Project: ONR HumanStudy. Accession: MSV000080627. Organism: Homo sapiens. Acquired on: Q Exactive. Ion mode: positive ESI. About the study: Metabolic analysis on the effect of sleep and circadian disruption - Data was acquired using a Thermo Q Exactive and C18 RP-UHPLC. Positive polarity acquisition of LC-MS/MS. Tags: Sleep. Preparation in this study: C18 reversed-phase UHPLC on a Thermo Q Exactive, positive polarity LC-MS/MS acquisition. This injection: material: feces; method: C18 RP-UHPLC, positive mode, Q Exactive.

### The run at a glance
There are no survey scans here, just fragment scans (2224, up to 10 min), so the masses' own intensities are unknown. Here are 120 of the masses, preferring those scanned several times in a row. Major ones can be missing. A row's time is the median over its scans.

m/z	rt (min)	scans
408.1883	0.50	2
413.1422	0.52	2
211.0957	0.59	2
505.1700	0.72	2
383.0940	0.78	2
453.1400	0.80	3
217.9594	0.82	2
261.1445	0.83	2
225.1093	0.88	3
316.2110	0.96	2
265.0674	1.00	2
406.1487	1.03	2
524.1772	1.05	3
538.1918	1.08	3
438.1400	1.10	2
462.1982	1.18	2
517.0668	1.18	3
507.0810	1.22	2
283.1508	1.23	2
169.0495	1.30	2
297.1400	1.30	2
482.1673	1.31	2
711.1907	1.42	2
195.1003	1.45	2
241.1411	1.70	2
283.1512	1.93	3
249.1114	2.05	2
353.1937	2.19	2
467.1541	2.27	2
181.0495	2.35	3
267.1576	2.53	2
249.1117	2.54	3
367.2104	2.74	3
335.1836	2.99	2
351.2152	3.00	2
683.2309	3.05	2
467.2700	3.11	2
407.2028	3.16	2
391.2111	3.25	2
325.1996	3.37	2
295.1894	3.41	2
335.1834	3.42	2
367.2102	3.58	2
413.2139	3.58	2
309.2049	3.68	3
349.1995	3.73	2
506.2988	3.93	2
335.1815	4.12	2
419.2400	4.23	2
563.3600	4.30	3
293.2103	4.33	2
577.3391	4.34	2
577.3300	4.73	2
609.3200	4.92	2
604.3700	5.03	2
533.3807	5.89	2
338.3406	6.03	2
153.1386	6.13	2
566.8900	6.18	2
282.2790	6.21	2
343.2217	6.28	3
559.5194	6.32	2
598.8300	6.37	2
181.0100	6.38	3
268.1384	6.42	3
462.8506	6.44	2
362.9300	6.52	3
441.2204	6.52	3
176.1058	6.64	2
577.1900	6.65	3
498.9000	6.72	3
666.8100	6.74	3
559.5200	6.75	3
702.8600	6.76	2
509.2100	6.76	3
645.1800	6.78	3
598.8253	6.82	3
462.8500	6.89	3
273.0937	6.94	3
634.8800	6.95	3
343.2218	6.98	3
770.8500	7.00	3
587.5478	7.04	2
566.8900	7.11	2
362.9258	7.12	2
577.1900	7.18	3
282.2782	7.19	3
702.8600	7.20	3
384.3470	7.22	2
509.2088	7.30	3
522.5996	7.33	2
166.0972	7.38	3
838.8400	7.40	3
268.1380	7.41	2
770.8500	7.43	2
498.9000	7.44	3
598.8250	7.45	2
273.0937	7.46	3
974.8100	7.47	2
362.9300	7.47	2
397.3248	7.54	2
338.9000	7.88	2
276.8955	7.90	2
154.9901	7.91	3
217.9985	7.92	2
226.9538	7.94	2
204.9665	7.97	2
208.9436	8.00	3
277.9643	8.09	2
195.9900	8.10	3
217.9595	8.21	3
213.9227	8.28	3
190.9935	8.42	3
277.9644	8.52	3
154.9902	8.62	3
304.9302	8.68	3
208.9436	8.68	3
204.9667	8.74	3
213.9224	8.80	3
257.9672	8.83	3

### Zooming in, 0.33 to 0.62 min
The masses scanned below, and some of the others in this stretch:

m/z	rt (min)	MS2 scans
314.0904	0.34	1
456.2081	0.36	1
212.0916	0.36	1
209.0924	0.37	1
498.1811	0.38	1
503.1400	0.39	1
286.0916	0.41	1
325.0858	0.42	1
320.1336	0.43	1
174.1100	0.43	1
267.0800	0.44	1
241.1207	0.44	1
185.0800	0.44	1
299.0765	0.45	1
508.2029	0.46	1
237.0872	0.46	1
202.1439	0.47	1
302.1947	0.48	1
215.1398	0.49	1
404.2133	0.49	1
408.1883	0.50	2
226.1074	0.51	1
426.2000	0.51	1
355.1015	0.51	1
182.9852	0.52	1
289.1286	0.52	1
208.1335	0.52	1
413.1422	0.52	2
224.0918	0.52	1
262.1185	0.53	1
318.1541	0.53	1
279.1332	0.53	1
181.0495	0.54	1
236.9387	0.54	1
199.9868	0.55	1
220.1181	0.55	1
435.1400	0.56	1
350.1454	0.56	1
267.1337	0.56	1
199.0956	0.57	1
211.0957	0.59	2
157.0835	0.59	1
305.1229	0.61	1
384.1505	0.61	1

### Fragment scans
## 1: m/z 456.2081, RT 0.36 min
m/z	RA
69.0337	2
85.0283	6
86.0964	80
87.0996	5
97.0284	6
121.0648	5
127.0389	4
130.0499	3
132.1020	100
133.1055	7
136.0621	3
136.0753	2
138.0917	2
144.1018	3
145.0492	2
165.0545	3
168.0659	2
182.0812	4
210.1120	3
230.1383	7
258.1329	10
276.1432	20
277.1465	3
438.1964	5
Likely formula C18H33NO12 ([M+H]+, ion C18H34NO12+).
Annotated peaks: m/z 438.1964 C18H32NO11+ (loss of H2O) | m/z 276.1432 C12H22NO6+ | m/z 258.1329 C12H20NO5+ | m/z 230.1383 C11H20NO4+ | m/z 182.0812 C9H12NO3+ | m/z 132.1020 C6H14NO2+ | m/z 121.0648 C8H9O+ | m/z 97.0284 C5H5O2+ | m/z 86.0964 C5H12N+ | m/z 85.0283 C4H5O2+
Ranked candidates for C18H33NO12 [M+H]+: 0.10 CC(C)CC(NCC1(O)OC(CO)C(OC2OC(CO)C(O)C(O)C2O)C1O)C(=O)O | 0.08 CC(C)CC(NCC1(O)OCC(O)C(OC2OC(CO)C(O)C(O)C2O)C1O)C(=O)O | 0.82 something else

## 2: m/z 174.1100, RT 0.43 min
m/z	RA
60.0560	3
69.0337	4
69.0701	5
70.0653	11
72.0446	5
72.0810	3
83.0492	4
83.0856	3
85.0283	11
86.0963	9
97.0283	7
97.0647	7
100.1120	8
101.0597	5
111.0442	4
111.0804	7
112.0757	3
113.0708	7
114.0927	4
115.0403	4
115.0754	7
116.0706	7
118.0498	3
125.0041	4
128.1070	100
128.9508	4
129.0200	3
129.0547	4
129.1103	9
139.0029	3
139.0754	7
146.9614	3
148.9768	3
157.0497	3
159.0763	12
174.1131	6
Fragments with one fitting formula: 116.0706 C5H10NO2+, 113.0708 C5H9N2O+. No formula scored well. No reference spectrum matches.

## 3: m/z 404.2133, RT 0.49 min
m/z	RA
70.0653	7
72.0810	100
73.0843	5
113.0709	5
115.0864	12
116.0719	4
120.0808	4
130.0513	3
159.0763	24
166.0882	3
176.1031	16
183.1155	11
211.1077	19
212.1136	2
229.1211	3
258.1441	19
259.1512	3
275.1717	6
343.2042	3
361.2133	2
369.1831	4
[M+H]+ of C16H29N5O7; a weak lead is CC(C)C(NC(=O)C(N)CCC(=O)O)C(=O)NC(CCCNC(N)=O)C(=O)O or something close to it.
Annotated peaks: m/z 275.1717 C11H23N4O4+ | m/z 258.1441 C11H20N3O4+ | m/z 211.1077 C10H15N2O3+ | m/z 176.1031 C6H14N3O3+ | m/z 159.0763 C6H11N2O3+ | m/z 120.0808 C8H10N+ | m/z 115.0864 C5H11N2O+ | m/z 113.0709 C5H9N2O+ | m/z 72.0810 C4H10N+ | m/z 70.0653 C4H8N+

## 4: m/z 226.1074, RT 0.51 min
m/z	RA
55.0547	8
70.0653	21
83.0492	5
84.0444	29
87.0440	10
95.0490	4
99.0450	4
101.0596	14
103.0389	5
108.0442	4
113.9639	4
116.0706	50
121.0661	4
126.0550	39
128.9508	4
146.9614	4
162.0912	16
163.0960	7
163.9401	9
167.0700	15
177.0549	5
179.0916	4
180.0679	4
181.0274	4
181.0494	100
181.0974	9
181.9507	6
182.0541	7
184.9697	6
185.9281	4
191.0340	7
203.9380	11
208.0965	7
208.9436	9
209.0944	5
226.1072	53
Likely formula C11H15NO4 ([M+H]+, ion C11H16NO4+).
Annotated peaks: m/z 226.1072 C11H16NO4+ (precursor) | m/z 208.0965 C11H14NO3+ (loss of H2O) | m/z 181.0494 C9H9O4+ (loss of C2H7N) | m/z 177.0549 C10H9O3+ | m/z 167.0700 C9H11O3+ (loss of C2H5NO) | m/z 162.0912 C10H12NO+ (loss of CH2O2 + H2O) | m/z 126.0550 C6H8NO2+ | m/z 116.0706 C5H10NO2+ | m/z 108.0442 C6H6NO+ | m/z 103.0389 C4H7O3+ | m/z 101.0596 C5H9O2+ | m/z 95.0490 C6H7O+ | m/z 87.0440 C4H7O2+ | m/z 84.0444 C4H6NO+ | m/z 83.0492 C5H7O+ | m/z 70.0653 C4H8N+ | m/z 55.0547 C4H7+

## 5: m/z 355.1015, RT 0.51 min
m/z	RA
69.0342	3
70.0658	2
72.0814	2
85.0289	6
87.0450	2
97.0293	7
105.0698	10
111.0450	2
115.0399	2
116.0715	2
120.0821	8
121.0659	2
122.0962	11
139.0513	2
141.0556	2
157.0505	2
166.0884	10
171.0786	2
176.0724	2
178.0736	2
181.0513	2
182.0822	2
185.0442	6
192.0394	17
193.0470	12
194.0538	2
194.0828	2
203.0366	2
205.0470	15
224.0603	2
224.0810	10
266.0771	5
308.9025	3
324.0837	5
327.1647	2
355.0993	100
Fragments with one fitting formula: 122.0962 C8H12N+, 121.0659 C8H9O+, 116.0715 C5H10NO2+, 111.0450 C6H7O2+, 105.0698 C8H9+, 97.0293 C5H5O2+, 87.0450 C4H7O2+, 85.0289 C4H5O2+, 72.0814 C4H10N+, 70.0658 C4H8N+, 69.0342 C4H5O+. No formula scored well. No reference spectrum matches.

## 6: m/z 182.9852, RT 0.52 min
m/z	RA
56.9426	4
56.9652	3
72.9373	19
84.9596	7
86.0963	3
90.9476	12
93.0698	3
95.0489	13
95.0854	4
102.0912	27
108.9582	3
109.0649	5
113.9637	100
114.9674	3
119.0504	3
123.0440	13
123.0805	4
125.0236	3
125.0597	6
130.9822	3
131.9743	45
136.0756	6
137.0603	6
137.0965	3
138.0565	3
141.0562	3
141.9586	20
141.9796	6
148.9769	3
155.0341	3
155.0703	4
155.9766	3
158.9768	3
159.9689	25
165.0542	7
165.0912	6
Probably not a sample metabolite as such: iron adduct ion, FeC5H7N2O2+.

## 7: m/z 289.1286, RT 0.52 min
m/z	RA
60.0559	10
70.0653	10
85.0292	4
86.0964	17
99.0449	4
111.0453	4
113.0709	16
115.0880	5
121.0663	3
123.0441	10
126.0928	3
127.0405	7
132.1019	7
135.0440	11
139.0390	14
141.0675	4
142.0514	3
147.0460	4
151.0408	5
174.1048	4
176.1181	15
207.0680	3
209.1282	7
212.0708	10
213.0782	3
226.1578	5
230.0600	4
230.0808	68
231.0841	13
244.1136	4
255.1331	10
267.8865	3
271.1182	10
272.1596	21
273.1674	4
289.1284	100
Likely formula C14H16N4O3 ([M+H]+, ion C14H17N4O3+). A better scan would help confirm this.
Annotated peaks: m/z 289.1284 C14H17N4O3+ (precursor) | m/z 271.1182 C14H15N4O2+ (loss of H2O) | m/z 230.0808 C13H12NO3+ (loss of CH5N3) | m/z 212.0708 C13H10NO2+ (loss of CH7N3O) | m/z 176.1181 C10H14N3+ | m/z 139.0390 C7H7O3+ | m/z 135.0440 C8H7O2+ | m/z 123.0441 C7H7O2+ | m/z 113.0709 C5H9N2O+ | m/z 111.0453 C6H7O2+ | m/z 99.0449 C5H7O2+ | m/z 86.0964 C5H12N+ | m/z 85.0292 C4H5O2+ | m/z 70.0653 C4H8N+

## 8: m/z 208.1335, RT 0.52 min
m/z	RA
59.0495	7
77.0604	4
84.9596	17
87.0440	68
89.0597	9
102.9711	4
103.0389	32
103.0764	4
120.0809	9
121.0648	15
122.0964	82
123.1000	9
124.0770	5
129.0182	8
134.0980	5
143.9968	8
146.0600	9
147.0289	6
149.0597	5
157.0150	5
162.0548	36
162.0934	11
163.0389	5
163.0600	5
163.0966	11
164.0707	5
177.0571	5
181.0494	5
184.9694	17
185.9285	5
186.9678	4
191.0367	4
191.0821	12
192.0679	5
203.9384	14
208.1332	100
Ion formula probably C12H18NO2+.
Annotated peaks: m/z 208.1332 C12H18NO2+ (precursor) | m/z 164.0707 C9H10NO2+ (loss of C3H8) | m/z 149.0597 C9H9O2+ (loss of C3H9N) | m/z 146.0600 C9H8NO+ | m/z 122.0964 C8H12N+ (loss of C4H6O2) | m/z 121.0648 C8H9O+ (loss of C4H9NO) | m/z 120.0809 C8H10N+ (loss of C4H8O2) | m/z 103.0764 C5H11O2+ | m/z 87.0440 C4H7O2+ | m/z 77.0604 C3H9O2+ | m/z 59.0495 C3H7O+

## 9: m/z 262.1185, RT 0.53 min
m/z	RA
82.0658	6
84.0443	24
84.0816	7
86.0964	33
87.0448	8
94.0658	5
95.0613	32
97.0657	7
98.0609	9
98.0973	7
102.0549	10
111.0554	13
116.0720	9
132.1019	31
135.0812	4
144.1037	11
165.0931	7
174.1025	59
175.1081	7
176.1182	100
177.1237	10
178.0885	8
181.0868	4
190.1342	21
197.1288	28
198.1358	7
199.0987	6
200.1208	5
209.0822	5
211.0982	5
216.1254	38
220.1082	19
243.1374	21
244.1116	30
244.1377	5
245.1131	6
Likely formula C13H15N3O3 ([M+H]+, ion C13H16N3O3+). Class: Carboxylic acids and derivatives. A better scan would help confirm this.
Annotated peaks: m/z 220.1082 C11H14N3O2+ (loss of C2H2O) | m/z 190.1342 C11H16N3+ (loss of C2O3) | m/z 176.1182 C10H14N3+ (loss of C3H2O3) | m/z 174.1025 C10H12N3+ (loss of C3H4O3) | m/z 135.0812 C9H11O+ | m/z 111.0554 C5H7N2O+ | m/z 102.0549 C4H8NO2+ | m/z 98.0973 C6H12N+ | m/z 98.0609 C5H8NO+ | m/z 95.0613 C5H7N2+ | m/z 94.0658 C6H8N+ | m/z 87.0448 C4H7O2+ | m/z 86.0964 C5H12N+ | m/z 84.0816 C5H10N+ | m/z 84.0443 C4H6NO+ | m/z 82.0658 C5H8N+

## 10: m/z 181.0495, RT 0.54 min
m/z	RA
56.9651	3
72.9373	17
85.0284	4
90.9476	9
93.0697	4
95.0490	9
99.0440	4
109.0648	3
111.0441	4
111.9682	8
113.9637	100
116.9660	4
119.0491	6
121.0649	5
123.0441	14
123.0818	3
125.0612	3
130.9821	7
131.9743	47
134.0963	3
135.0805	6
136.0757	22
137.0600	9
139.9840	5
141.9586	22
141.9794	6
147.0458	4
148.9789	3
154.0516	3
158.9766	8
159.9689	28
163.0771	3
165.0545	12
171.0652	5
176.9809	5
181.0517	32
The ion is C9H9O4+. Some main peaks are unassigned, so the spectrum may be mixed.

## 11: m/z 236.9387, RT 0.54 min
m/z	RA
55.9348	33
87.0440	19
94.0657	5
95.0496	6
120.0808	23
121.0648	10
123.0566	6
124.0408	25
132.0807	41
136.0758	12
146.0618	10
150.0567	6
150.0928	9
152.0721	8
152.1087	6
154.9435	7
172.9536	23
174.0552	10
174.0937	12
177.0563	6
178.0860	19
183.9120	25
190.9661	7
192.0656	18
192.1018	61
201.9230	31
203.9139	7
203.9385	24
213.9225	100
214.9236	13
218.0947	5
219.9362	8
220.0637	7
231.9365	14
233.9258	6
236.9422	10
Likely inorganic or metal-containing ion. A better scan would help confirm this.

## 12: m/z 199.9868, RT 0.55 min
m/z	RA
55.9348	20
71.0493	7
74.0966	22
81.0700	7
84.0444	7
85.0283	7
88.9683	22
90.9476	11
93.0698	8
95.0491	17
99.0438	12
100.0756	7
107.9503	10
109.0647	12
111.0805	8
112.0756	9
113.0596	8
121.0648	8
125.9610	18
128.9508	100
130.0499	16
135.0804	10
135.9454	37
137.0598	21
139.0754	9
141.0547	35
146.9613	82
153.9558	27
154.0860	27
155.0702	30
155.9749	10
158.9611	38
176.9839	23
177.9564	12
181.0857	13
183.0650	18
Likely inorganic or metal-containing ion. A better scan would help confirm this.

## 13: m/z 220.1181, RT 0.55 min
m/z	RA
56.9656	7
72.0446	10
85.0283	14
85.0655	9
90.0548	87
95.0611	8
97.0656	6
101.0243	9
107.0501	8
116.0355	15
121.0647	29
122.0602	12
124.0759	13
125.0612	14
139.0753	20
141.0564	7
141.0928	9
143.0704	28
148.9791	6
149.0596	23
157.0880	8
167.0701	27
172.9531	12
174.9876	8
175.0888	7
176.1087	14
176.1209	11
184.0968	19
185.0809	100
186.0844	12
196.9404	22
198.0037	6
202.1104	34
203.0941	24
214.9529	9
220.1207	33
Likely formula C9H17NO5 ([M+H]+, ion C9H18NO5+).
Annotated peaks: m/z 185.0809 C9H13O4+ (loss of H2O + NH3) | m/z 184.0968 C9H14NO3+ (loss of 2 H2O) | m/z 167.0701 C9H11O3+ (loss of 2 H2O + NH3) | m/z 149.0596 C9H9O2+ | m/z 143.0704 C7H11O3+ (loss of C2H7NO2) | m/z 139.0753 C8H11O2+ | m/z 124.0759 C7H10NO+ | m/z 122.0602 C7H8NO+ | m/z 121.0647 C8H9O+ | m/z 107.0501 C7H7O+ | m/z 101.0243 C4H5O3+ | m/z 97.0656 C6H9O+ | m/z 90.0548 C3H8NO2+ | m/z 85.0655 C5H9O+ | m/z 85.0283 C4H5O2+ | m/z 72.0446 C3H6NO+
Ranked candidates for C9H17NO5 [M+H]+: 0.27 pantothenic acid, CC(C)(CO)C(O)C(=O)NCCC(=O)O | 0.73 something else

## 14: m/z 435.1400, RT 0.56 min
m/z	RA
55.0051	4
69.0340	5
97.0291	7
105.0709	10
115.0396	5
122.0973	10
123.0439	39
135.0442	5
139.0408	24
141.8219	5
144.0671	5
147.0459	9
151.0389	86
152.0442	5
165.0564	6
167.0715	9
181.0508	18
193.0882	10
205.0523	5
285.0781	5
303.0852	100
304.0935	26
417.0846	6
Fragments with one fitting formula: 122.0973 C8H12N+, 105.0709 C8H9+, 97.0291 C5H5O2+. Ranked ion formulas (unconfirmed): C20H23N2O9+, score 0.31. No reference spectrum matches.

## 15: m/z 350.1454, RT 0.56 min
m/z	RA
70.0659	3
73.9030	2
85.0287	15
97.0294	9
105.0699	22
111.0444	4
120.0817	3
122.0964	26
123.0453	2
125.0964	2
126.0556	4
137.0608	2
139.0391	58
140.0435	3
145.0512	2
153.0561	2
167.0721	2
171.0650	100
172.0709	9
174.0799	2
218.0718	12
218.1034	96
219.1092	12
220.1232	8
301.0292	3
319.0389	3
Ion formula probably C14H24NO9+. A better scan would help confirm this.
Annotated peaks: m/z 218.1034 C9H16NO5+ | m/z 171.0650 C8H11O4+ | m/z 139.0391 C7H7O3+ | m/z 105.0699 C8H9+ | m/z 97.0294 C5H5O2+ | m/z 85.0287 C4H5O2+

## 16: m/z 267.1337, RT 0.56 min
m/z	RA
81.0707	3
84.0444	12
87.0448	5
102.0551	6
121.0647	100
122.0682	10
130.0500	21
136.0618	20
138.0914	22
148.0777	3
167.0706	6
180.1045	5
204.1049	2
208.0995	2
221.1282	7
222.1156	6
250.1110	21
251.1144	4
[M+H]+ of C13H18N2O4; best candidate, uncertain: gamma-glutamyltyramine, NC(CCC(=O)NCCc1ccc(O)cc1)C(=O)O. Class: Carboxylic acids and derivatives.
Annotated peaks: m/z 221.1282 C12H17N2O2+ (loss of CH2O2) | m/z 167.0706 C9H11O3+ | m/z 138.0914 C8H12NO+ | m/z 136.0618 C7H8N2O+• | m/z 130.0500 C5H8NO3+ | m/z 121.0647 C8H9O+ | m/z 102.0551 C4H8NO2+ | m/z 87.0448 C4H7O2+ | m/z 84.0444 C4H6NO+
Ranked candidates for C13H18N2O4 [M+H]+: 0.68 gamma-glutamyltyramine, NC(CCC(=O)NCCc1ccc(O)cc1)C(=O)O | 0.03 NC(=O)CCC(NCCc1ccc(O)cc1)C(=O)O | 0.29 something else

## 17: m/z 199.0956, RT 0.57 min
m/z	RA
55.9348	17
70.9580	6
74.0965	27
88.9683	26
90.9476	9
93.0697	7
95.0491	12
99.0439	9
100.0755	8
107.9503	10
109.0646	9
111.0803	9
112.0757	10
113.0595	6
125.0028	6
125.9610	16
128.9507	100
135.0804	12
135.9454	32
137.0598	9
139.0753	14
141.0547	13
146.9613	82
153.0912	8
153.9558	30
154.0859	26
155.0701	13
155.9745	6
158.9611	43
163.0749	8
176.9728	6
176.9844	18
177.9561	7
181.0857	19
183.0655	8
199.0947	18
The ion is C10H15O4+. A better scan would help confirm this. Some main peaks are unassigned, so the spectrum may be mixed.

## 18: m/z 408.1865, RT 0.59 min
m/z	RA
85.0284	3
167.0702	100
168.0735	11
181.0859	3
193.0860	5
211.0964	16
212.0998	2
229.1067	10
[M+NH4]+ of C17H26O10; a weak lead is COc1cc(CC(O)CO)cc(OC)c1OC1OC(CO)C(O)C(O)C1O or something close to it.
Annotated peaks: m/z 229.1067 C11H17O5+ | m/z 211.0964 C11H15O4+ | m/z 193.0860 C11H13O3+ | m/z 167.0702 C9H11O3+

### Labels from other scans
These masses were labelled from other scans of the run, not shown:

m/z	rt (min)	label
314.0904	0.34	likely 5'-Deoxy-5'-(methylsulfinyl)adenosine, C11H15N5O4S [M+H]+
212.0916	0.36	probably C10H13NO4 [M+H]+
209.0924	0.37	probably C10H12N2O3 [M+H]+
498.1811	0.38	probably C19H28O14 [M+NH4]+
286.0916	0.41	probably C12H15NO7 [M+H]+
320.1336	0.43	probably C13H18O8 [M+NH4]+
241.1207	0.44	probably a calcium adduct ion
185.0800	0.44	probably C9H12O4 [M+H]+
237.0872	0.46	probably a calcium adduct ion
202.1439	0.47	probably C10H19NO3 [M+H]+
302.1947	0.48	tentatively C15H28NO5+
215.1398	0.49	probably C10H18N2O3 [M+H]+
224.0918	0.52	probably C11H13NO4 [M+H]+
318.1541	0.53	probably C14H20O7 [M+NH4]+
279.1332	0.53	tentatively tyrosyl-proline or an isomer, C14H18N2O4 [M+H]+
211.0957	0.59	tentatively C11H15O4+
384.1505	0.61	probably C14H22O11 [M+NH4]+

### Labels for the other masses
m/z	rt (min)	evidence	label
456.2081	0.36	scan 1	probably C18H33NO12 [M+H]+
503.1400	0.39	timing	probably [M+Na]+ of the molecule that gives 498.1811 (C19H28O14)
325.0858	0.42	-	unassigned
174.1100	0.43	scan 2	unassigned
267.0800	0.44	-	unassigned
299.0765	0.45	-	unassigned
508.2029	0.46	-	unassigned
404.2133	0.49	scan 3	tentatively CC(C)C(NC(=O)C(N)CCC(=O)O)C(=O)NC(CCCNC(N)=O)C(=O)O or an isomer, C16H29N5O7 [M+H]+
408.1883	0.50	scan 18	tentatively COc1cc(CC(O)CO)cc(OC)c1OC1OC(CO)C(O)C(O)C1O or an isomer, C17H26O10 [M+NH4]+
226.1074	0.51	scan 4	probably C11H15NO4 [M+H]+
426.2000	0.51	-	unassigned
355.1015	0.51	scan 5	unassigned
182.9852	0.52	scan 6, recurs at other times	probably an iron adduct ion (perhaps background, or a peak's tail)
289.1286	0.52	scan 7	probably C14H16N4O3 [M+H]+
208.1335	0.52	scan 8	tentatively C12H18NO2+
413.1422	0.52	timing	probably [M+Na]+ of the molecule that gives 408.1883 (tentatively COc1cc(CC(O)CO)cc(OC)c1OC1OC(CO)C(O)C(O)C1O or an isomer)
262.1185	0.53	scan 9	probably C13H15N3O3 [M+H]+
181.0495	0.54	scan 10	probably C9H9O4+ (the spectrum may be mixed)
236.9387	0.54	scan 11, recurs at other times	probably an inorganic or metal-containing ion (perhaps background, or a peak's tail)
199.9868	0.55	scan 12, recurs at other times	probably an inorganic or metal-containing ion (perhaps background, or a peak's tail)
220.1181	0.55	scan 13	probably C9H17NO5 [M+H]+
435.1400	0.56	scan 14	unassigned
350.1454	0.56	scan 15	tentatively C14H24NO9+
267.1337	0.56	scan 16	tentatively gamma-glutamyltyramine, C13H18N2O4 [M+H]+
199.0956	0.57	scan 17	probably C10H15O4+ (the spectrum may be mixed)
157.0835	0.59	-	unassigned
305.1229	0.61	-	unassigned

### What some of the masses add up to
- At 0.38 min, 2 masses probably come from one molecule, C19H28O14: 498.1811 [M+NH4]+ and 503.1400 [M+Na]+.
- At 0.50 min, 2 masses probably come from one molecule, tentatively COc1cc(CC(O)CO)cc(OC)c1OC1OC(CO)C(O)C(O)C1O or an isomer (C17H26O10): 408.1883 [M+NH4]+ and 413.1422 [M+Na]+.